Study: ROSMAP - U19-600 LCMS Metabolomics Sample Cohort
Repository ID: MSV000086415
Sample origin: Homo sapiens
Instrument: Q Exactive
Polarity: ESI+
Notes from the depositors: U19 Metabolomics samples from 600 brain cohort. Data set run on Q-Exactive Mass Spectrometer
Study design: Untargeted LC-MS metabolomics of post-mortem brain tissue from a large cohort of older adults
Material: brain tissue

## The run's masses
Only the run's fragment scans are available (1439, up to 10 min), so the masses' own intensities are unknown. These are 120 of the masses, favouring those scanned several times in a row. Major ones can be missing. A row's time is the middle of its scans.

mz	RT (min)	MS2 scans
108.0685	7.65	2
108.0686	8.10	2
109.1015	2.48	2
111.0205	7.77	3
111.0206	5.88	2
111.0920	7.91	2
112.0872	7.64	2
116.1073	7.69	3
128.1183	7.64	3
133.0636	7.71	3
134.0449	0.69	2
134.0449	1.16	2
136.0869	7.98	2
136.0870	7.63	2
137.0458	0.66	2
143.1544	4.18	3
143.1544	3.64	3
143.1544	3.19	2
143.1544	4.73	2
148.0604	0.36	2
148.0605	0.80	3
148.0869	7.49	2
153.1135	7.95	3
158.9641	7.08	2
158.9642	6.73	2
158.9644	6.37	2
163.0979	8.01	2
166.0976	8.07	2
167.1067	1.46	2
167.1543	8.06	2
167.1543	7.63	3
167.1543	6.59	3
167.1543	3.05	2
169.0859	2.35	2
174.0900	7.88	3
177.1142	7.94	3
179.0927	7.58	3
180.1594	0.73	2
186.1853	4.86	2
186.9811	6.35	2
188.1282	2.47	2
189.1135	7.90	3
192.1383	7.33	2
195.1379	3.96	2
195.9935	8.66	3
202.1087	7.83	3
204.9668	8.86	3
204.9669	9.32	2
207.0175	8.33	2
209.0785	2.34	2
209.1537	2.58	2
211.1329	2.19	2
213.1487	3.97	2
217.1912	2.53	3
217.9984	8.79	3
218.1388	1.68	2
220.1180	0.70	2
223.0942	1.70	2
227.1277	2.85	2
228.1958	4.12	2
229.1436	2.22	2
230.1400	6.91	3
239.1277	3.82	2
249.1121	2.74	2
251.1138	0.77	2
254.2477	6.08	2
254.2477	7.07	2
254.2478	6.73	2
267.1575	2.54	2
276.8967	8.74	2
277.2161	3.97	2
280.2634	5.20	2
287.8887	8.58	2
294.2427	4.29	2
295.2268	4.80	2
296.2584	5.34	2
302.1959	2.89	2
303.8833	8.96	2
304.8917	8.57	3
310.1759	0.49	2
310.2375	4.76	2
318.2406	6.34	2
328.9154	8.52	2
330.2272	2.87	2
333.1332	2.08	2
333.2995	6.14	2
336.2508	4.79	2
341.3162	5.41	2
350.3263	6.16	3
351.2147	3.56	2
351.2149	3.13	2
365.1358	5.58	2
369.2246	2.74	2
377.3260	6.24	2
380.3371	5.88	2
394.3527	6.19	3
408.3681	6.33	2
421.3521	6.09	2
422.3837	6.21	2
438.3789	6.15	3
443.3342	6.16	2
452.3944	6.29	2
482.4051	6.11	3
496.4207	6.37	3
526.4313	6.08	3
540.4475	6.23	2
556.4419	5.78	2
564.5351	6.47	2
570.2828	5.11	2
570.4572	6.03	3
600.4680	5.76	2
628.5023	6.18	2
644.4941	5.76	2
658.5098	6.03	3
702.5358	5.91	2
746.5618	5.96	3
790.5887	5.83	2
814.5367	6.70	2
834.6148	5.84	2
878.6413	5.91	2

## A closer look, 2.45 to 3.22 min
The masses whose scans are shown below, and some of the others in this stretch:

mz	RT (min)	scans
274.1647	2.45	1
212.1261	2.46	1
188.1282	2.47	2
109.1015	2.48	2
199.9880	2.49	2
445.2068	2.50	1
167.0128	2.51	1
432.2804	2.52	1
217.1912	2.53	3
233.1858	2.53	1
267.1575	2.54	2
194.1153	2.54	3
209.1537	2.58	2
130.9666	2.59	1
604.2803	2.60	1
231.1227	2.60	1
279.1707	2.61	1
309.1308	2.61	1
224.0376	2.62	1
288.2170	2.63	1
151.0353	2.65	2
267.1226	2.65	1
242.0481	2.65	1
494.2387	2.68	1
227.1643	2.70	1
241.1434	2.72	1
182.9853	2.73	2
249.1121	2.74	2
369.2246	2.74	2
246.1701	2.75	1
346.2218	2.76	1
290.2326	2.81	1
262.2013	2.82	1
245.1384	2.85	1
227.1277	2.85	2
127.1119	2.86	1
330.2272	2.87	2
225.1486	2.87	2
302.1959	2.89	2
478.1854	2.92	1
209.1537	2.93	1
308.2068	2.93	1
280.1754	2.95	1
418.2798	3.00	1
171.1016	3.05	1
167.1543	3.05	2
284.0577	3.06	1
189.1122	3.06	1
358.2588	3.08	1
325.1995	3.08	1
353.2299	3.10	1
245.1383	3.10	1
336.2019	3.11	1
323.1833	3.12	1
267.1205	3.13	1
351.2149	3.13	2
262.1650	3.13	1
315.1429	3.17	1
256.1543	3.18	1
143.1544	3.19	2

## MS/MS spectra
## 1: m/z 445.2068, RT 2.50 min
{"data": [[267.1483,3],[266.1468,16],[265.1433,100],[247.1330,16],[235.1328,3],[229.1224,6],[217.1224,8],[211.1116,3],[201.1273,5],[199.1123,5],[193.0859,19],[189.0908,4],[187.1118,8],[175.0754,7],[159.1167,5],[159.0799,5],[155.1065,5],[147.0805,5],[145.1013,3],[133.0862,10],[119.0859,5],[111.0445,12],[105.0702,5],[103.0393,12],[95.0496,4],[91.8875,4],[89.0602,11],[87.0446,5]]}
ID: [M+H]+ of C21H32O10; a weak lead is dihydrophaseic acid 4-O-glucoside, CC(C=CC1(O)C2(C)COC1(C)CC(OC1OC(CO)C(O)C(O)C1O)C2)=CC(=O)O or something close to it. Confidence 0.68. Class: Prenol lipids.
Peak formulas, by exact mass:
- 265.1433: C15H21O4+
- 247.1330: C15H19O3+
- 229.1224: C15H17O2+
- 217.1224: C14H17O2+
- 201.1273: C14H17O+
- 199.1123: C14H15O+
- 193.0859: C11H13O3+
- 187.1118: C13H15O+
- 175.0754: C11H11O2+
- 159.1167: C12H15+
- 159.0799: C11H11O+
- 155.1065: C9H15O2+
- 147.0805: C10H11O+
- 133.0862: C6H13O3+
- 119.0859: C9H11+
- 111.0445: C6H7O2+
- 105.0702: C8H9+
- 103.0393: C4H7O3+
- 95.0496: C6H7O+
- 89.0602: C4H9O2+
- 87.0446: C4H7O2+

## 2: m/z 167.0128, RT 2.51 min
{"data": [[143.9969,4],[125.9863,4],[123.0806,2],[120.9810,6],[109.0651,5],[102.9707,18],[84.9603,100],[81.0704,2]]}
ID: Likely inorganic or metal-containing ion. Confidence 0.80.

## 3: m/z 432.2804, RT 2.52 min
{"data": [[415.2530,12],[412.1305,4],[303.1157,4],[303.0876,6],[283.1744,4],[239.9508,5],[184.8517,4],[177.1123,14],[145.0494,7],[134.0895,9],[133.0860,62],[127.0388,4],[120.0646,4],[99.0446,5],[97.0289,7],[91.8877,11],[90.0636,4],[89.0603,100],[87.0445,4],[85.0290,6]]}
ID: Likely Nonaethylene glycol, OCCOCCOCCOCCOCCOCCOCCOCCOCCO (C18H38O10, [M+NH4]+). Confidence 0.84. Class: Organooxygen compounds.
Peak formulas, by exact mass:
- 177.1123: C8H17O4+ (*CCOCCOCCOCCO)
- 145.0494: C6H9O4+
- 133.0860: C6H13O3+ (*CCOCCOCCO)
- 127.0388: C6H7O3+
- 99.0446: C5H7O2+
- 97.0289: C5H5O2+
- 89.0603: C4H9O2+ (*CCOCCO)
- 87.0445: C4H7O2+
- 85.0290: C4H5O2+
Candidates for C18H38O10 [M+NH4]+, with the chance of each:
- Nonaethylene glycol, OCCOCCOCCOCCOCCOCCOCCOCCOCCO (0.84)
- none of these (0.16)

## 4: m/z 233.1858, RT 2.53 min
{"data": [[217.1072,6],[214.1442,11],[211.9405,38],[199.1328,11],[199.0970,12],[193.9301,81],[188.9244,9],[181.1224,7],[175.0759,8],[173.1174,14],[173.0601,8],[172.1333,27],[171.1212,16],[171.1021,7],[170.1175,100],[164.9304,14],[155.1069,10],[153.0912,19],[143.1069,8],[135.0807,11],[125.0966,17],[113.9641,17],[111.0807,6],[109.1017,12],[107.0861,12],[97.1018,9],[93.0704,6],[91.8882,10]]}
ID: Best ion formula, uncertain: C11H25N2O3+. This ion alone may not settle the call. Some main peaks are unassigned, so the spectrum may be mixed.

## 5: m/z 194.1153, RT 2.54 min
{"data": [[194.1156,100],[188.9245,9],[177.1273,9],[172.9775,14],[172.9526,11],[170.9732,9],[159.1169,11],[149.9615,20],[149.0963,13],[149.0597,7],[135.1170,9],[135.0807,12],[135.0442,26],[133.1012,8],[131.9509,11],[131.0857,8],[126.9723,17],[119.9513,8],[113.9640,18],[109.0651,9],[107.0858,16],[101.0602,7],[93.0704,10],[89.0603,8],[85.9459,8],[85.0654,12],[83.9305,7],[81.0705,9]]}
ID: Likely inorganic or metal-containing ion. A better scan would help confirm this. Confidence 0.78.

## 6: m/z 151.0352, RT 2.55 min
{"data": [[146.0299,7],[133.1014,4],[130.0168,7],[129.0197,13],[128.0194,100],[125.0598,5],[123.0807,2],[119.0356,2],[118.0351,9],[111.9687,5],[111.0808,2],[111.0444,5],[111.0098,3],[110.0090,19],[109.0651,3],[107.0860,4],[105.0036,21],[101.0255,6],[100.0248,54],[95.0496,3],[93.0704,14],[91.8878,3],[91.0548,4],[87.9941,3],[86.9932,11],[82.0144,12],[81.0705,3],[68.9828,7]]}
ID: Likely magnesium adduct ion: MgC5H7N2O2+. Confidence 0.79.

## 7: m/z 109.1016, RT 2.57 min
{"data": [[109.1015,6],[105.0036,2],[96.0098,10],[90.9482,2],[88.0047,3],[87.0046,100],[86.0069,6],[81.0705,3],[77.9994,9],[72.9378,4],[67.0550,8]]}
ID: Ion formula C8H13+; adduct and structure open. A better scan would help confirm this. Some main peaks are unassigned, so the spectrum may be mixed.

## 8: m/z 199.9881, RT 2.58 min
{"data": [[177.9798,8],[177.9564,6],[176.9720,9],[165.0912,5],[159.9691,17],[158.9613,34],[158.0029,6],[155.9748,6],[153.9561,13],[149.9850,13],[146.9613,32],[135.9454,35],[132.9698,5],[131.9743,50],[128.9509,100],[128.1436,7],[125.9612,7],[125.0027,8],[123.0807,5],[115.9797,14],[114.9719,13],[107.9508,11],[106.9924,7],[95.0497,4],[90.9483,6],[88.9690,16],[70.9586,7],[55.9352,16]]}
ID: Likely inorganic or metal-containing ion. Confidence 0.80.

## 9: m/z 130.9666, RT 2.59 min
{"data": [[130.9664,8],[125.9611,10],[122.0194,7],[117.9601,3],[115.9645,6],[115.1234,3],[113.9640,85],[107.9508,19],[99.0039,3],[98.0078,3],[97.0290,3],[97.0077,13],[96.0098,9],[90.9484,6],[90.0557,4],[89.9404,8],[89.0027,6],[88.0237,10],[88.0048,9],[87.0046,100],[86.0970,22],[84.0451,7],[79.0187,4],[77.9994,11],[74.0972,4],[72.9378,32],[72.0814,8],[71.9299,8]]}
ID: Likely iron adduct ion: FeC2H5NO2+. A better scan would help confirm this. Confidence 0.95.

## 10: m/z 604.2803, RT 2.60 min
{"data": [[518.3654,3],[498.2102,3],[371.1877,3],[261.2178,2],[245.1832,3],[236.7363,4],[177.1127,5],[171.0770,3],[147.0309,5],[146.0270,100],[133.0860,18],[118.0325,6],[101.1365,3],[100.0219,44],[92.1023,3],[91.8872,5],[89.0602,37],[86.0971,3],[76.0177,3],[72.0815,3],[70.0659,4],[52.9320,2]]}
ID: Small ions: 133.0860 C6H13O3+, 89.0602 C4H9O2+.

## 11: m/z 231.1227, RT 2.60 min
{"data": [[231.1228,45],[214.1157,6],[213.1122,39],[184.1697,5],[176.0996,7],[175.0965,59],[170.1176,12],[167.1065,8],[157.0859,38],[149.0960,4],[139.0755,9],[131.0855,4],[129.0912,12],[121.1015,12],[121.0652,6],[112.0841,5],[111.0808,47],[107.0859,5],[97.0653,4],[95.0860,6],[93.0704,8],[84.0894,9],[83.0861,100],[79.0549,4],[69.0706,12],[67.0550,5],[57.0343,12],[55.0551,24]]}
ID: Likely formula C11H18O5 ([M+H]+, ion C11H19O5+). Confidence 0.88.
Peak formulas, by exact mass:
- 231.1228: precursor
- 213.1122: C11H17O4+ loss of H2O
- 175.0965: C8H15O4+ loss of C3H4O
- 167.1065: C10H15O2+ loss of CH2O2 + H2O
- 157.0859: C8H13O3+ loss of C3H6O2
- 139.0755: C8H11O2+ loss of C3H8O3
- 131.0855: C10H11+
- 129.0912: C7H13O2+
- 121.1015: C9H13+
- 121.0652: C8H9O+
- 111.0808: C7H11O+
- 107.0859: C8H11+
- 97.0653: C6H9O+
- 95.0860: C7H11+
- 93.0704: C7H9+
- 83.0861: C6H11+
- 69.0706: C5H9+
- 67.0550: C5H7+
- 57.0343: C3H5O+
- 55.0551: C4H7+
Candidates for C11H18O5 [M+H]+, with the chance of each:
- 8-(oxiran-2-ylmethoxy)-8-oxooctanoic acid, O=C(O)CCCCCCC(=O)OCC1CO1 (0.28)
- none of these (0.72)

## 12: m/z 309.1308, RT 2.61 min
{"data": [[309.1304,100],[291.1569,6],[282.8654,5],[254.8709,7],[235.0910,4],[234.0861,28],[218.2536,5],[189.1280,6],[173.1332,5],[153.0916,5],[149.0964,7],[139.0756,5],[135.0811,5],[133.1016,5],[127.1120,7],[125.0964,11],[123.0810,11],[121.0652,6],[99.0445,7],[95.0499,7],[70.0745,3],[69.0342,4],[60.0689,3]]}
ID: Likely formula C14H22O6 ([M+Na]+, ion C14H22NaO6+). Confidence 0.92. Class: Benzene and substituted derivatives. A better scan would help confirm this.
Peak formulas, by exact mass:
- 309.1304: precursor
- 234.0861: C11H15NaO4+•
- 189.1280: C13H17O+
- 173.1332: C13H17+
- 153.0916: C9H13O2+
- 149.0964: C10H13O+
- 139.0756: C8H11O2+
- 135.0811: C9H11O+
- 133.1016: C10H13+
- 127.1120: C8H15O+
- 125.0964: C8H13O+
- 123.0810: C8H11O+
- 121.0652: C8H9O+
- 99.0445: C5H7O2+
- 95.0499: C6H7O+
- 69.0342: C4H5O+
Candidates for C14H22O6 [M+Na]+, with the chance of each:
- COc1cc(CCCO)cc(OC)c1OC(CO)CO (0.46)
- none of these (0.54)

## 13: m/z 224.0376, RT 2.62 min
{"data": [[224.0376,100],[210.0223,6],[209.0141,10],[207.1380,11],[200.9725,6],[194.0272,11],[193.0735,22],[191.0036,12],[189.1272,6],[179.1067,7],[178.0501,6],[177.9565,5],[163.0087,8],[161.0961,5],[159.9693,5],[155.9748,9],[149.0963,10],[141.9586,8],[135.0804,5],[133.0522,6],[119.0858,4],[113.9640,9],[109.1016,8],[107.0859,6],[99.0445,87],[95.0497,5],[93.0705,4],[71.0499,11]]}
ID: Likely formula C10H9NO3S ([M+H]+, ion C10H10NO3S+). A better scan would help confirm this. Confidence 0.80.
Peak formulas, by exact mass:
- 224.0376: precursor
- 210.0223: C9H8NO3S+ loss of CH2
- 209.0141: C9H7NO3S+•
- 194.0272: C9H8NO2S+ loss of CH2O
- 191.0036: C9H5NO2S+•
- 178.0501: C9H8NO3+ loss of CH2S
- 113.9640: C3NO2S+
- 99.0445: C5H7O2+
- 95.0497: C6H7O+
- 93.0705: C7H9+
- 71.0499: C4H7O+

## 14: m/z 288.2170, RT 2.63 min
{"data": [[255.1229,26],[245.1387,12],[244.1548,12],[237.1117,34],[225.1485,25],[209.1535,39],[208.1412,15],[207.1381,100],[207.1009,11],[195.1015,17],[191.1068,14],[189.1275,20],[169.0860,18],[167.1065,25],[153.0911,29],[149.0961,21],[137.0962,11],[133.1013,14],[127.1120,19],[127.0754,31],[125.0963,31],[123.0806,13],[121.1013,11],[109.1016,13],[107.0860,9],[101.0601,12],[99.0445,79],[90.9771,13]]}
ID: Likely formula C15H26O4 ([M+NH4]+, ion C15H30NO4+). Confidence 0.79.
Peak formulas, by exact mass:
- 244.1548: C12H22NO4+ loss of C3H8
- 225.1485: C13H21O3+
- 209.1535: C13H21O2+
- 207.1381: C13H19O2+
- 189.1275: C13H17O+
- 153.0911: C9H13O2+
- 149.0961: C10H13O+
- 137.0962: C9H13O+
- 133.1013: C10H13+
- 127.1120: C8H15O+
- 127.0754: C7H11O2+
- 125.0963: C8H13O+
- 123.0806: C8H11O+
- 121.1013: C9H13+
- 109.1016: C8H13+
- 107.0860: C8H11+
- 101.0601: C5H9O2+
- 99.0445: C5H7O2+

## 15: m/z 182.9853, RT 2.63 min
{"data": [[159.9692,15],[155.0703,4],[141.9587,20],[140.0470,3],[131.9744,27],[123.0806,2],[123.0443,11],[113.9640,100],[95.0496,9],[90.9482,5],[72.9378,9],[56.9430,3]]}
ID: Likely inorganic or metal-containing ion. Confidence 0.80.

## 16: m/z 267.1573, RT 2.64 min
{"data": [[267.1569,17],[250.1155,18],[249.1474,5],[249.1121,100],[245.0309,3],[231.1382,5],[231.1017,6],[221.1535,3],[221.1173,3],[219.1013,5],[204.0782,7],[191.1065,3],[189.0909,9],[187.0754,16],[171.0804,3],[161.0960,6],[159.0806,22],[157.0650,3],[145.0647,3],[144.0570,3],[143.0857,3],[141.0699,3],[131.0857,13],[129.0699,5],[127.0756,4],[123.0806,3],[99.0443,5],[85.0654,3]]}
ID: Best ion formula, uncertain: C13H24NaO4+. A better scan would help confirm this. Some main peaks are unassigned, so the spectrum may be mixed.

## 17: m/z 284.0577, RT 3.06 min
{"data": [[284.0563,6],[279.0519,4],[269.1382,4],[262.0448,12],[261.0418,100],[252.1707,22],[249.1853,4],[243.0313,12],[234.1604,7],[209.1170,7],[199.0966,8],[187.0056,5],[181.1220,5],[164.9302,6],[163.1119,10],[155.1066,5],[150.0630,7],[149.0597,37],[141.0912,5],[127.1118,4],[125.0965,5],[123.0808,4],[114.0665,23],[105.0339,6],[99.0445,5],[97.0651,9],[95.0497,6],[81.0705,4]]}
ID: Small ions: 125.0965 C8H13O+, 99.0445 C5H7O2+, 97.0651 C6H9O+, 95.0497 C6H7O+.

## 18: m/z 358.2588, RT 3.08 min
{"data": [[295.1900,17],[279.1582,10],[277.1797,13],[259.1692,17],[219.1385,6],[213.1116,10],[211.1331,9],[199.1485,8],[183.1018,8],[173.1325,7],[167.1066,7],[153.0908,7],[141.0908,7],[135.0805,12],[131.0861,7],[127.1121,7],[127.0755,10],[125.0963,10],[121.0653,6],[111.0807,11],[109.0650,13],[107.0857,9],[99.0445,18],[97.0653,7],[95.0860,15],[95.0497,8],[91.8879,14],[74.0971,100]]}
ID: Best ion formula, uncertain: C19H36NO5+. Confidence 0.81.
Peak formulas, by exact mass:
- 277.1797: C17H25O3+
- 259.1692: C17H23O2+
- 211.1331: C12H19O3+
- 183.1018: C10H15O3+
- 173.1325: C13H17+
- 167.1066: C10H15O2+
- 153.0908: C9H13O2+
- 141.0908: C8H13O2+
- 135.0805: C9H11O+
- 131.0861: C10H11+
- 127.1121: C8H15O+
- 127.0755: C7H11O2+
- 125.0963: C8H13O+
- 121.0653: C8H9O+
- 111.0807: C7H11O+
- 109.0650: C7H9O+
- 107.0857: C8H11+
- 99.0445: C5H7O2+
- 97.0653: C6H9O+
- 95.0860: C7H11+
- 95.0497: C6H7O+

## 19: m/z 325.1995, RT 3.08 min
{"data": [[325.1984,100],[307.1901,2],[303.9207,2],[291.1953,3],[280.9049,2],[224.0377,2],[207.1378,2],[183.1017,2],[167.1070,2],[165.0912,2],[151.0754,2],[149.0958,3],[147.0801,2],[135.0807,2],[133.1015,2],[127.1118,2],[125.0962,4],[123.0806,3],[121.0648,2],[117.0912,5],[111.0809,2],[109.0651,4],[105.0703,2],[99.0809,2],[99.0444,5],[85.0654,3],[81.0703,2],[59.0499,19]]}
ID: Neutral losses: H2O to 307.1901. Small ions: 167.1070 C10H15O2+, 135.0807 C9H11O+, 133.1015 C10H13+, 127.1118 C8H15O+, 125.0962 C8H13O+, 123.0806 C8H11O+, 121.0648 C8H9O+, 117.0912 C6H13O2+, 111.0809 C7H11O+, 109.0651 C7H9O+, 105.0703 C8H9+, 99.0809 C6H11O+, 99.0444 C5H7O2+, 85.0654 C5H9O+, 81.0703 C6H9+.

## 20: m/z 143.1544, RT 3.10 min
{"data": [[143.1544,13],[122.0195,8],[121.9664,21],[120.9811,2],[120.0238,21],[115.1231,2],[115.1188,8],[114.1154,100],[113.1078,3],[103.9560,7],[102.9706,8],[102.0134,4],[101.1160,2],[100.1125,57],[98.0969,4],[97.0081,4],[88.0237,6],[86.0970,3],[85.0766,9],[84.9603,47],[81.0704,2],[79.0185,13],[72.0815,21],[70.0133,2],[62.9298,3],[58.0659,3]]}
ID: Likely formula C8H18N2 ([M+H]+, ion C8H19N2+). Confidence 0.74.
Peak formulas, by exact mass:
- 143.1544: precursor
- 100.1125: C6H14N+ loss of C2H5N
- 98.0969: C6H12N+ loss of C2H7N
- 85.0766: C4H9N2+ loss of C4H10
- 72.0815: C4H10N+ loss of C4H9N

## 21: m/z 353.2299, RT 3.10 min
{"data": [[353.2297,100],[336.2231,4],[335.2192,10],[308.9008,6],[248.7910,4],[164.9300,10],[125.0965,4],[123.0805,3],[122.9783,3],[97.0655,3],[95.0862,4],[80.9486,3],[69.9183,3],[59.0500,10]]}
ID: Best ion formula, uncertain: C18H34NaO5+. A better scan would help confirm this. Confidence 0.86.
Peak formulas, by exact mass:
- 353.2297: precursor
- 335.2192: C18H32NaO4+ loss of H2O
- 125.0965: C8H13O+
- 123.0805: C8H11O+
- 97.0655: C6H9O+
- 95.0862: C7H11+
- 59.0500: C3H7O+

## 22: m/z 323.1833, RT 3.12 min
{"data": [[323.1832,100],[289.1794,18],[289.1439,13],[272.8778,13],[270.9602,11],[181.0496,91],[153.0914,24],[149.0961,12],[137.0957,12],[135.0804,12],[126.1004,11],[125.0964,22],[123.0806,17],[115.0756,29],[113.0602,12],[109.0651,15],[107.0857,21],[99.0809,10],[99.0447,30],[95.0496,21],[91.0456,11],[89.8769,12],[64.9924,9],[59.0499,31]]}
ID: Best ion formula, uncertain: C16H28NaO5+. This ion alone may not settle the call. Confidence 0.58.
Peak formulas, by exact mass:
- 323.1832: precursor
- 153.0914: C9H13O2+
- 149.0961: C10H13O+
- 137.0957: C9H13O+
- 135.0804: C9H11O+
- 125.0964: C8H13O+
- 123.0806: C8H11O+
- 115.0756: C6H11O2+
- 113.0602: C6H9O2+
- 109.0651: C7H9O+
- 107.0857: C8H11+
- 99.0809: C6H11O+
- 99.0447: C5H7O2+
- 95.0496: C6H7O+
- 59.0499: C3H7O+

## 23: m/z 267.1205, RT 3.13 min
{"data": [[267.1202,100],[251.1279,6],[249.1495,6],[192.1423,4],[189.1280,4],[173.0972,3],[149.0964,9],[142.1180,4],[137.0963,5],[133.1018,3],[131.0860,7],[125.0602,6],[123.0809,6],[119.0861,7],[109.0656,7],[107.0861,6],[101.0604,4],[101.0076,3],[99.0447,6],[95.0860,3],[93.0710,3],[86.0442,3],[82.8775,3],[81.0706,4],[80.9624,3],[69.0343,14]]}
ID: Likely formula C12H20O5 ([M+Na]+, ion C12H20NaO5+). A better scan would help confirm this. Confidence 0.77.
Peak formulas, by exact mass:
- 267.1202: precursor
- 173.0972: C12H13O+
- 149.0964: C10H13O+
- 137.0963: C9H13O+
- 133.1018: C10H13+
- 131.0860: C10H11+
- 125.0602: C7H9O2+
- 123.0809: C8H11O+
- 119.0861: C9H11+
- 109.0656: C7H9O+
- 107.0861: C8H11+
- 101.0604: C5H9O2+
- 99.0447: C5H7O2+
- 95.0860: C7H11+
- 93.0710: C7H9+
- 81.0706: C6H9+
- 69.0343: C4H5O+

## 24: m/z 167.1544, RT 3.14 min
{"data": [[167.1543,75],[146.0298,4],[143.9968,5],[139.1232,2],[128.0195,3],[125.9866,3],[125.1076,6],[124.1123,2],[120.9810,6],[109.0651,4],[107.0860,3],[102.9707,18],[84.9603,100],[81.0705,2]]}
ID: Best ion formula, uncertain: C10H19N2+. The call may need more than this one scan. Some main peaks are unassigned, so the spectrum may be mixed.

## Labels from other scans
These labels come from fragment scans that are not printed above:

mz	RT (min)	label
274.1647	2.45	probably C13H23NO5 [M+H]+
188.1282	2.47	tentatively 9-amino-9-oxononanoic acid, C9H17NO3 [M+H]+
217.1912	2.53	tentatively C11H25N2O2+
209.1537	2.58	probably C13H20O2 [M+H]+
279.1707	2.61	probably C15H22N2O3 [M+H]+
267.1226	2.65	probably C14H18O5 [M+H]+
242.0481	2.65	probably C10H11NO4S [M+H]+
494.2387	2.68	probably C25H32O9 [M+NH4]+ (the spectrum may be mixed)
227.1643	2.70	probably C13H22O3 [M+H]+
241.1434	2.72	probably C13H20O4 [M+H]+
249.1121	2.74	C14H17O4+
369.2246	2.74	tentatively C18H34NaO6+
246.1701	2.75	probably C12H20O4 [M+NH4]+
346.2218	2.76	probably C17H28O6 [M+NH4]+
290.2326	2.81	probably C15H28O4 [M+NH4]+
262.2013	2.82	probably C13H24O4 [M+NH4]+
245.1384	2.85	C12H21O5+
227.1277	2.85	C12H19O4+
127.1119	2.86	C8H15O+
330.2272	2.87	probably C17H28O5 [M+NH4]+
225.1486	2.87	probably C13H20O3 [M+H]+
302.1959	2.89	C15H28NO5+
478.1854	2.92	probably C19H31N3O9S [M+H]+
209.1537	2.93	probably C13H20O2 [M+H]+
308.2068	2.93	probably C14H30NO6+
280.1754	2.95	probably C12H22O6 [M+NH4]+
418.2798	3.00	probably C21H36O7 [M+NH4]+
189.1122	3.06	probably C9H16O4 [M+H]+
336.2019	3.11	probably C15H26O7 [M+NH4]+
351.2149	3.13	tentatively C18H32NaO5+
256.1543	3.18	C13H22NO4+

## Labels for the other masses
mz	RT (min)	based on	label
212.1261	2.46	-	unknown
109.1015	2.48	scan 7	probably C8H13+ (the spectrum may be mixed)
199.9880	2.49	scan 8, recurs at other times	probably an inorganic or metal-containing ion (perhaps background, or a peak's tail)
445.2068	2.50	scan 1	tentatively dihydrophaseic acid 4-O-glucoside or an isomer, C21H32O10 [M+H]+
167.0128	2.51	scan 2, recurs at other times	probably an inorganic or metal-containing ion (perhaps background, or a peak's tail)
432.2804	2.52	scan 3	likely Nonaethylene glycol, C18H38O10 [M+NH4]+, usually a lab contaminant
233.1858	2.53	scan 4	tentatively C11H25N2O3+ (the spectrum may be mixed)
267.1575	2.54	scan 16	tentatively C13H24NaO4+ (the spectrum may be mixed)
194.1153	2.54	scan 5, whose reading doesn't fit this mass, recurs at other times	unknown (perhaps background, or a peak's tail)
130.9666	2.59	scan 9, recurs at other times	probably an iron adduct ion (perhaps background, or a peak's tail)
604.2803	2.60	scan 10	unknown
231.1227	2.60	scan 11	probably C11H18O5 [M+H]+
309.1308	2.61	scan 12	probably C14H22O6 [M+Na]+
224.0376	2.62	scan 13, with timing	probably [M+H-H2O]+ of the molecule that gives 242.0481 (C10H11NO4S)
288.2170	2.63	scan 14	probably C15H26O4 [M+NH4]+
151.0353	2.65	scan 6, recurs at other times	probably a magnesium adduct ion (perhaps background, or a peak's tail)
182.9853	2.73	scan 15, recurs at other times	probably an inorganic or metal-containing ion (perhaps background, or a peak's tail)
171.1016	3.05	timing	probably [M+H-H2O]+ of the molecule that gives 189.1122 (C9H16O4)
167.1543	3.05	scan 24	tentatively C10H19N2+ (the spectrum may be mixed)
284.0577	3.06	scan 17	unknown
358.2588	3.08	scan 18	tentatively C19H36NO5+
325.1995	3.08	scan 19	unknown
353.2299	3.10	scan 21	tentatively C18H34NaO5+
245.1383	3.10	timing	probably [M+H]+ of the molecule that gives 267.1205 (C12H20O5)
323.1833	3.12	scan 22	tentatively C16H28NaO5+
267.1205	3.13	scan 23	probably C12H20O5 [M+Na]+
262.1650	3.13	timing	probably [M+NH4]+ of the molecule that gives 267.1205 (C12H20O5)
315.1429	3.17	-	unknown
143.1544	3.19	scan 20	probably C8H18N2 [M+H]+

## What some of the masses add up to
- At 2.65 min, 2 masses probably come from one molecule, C10H11NO4S: 242.0481 [M+H]+ and 224.0376 [M+H-H2O]+.
- At 3.06 min, 2 masses probably come from one molecule, C9H16O4: 189.1122 [M+H]+ and 171.1016 [M+H-H2O]+.
- At 3.13 min, 3 masses probably come from one molecule, C12H20O5: 267.1205 [M+Na]+, 245.1383 [M+H]+ and 262.1650 [M+NH4]+.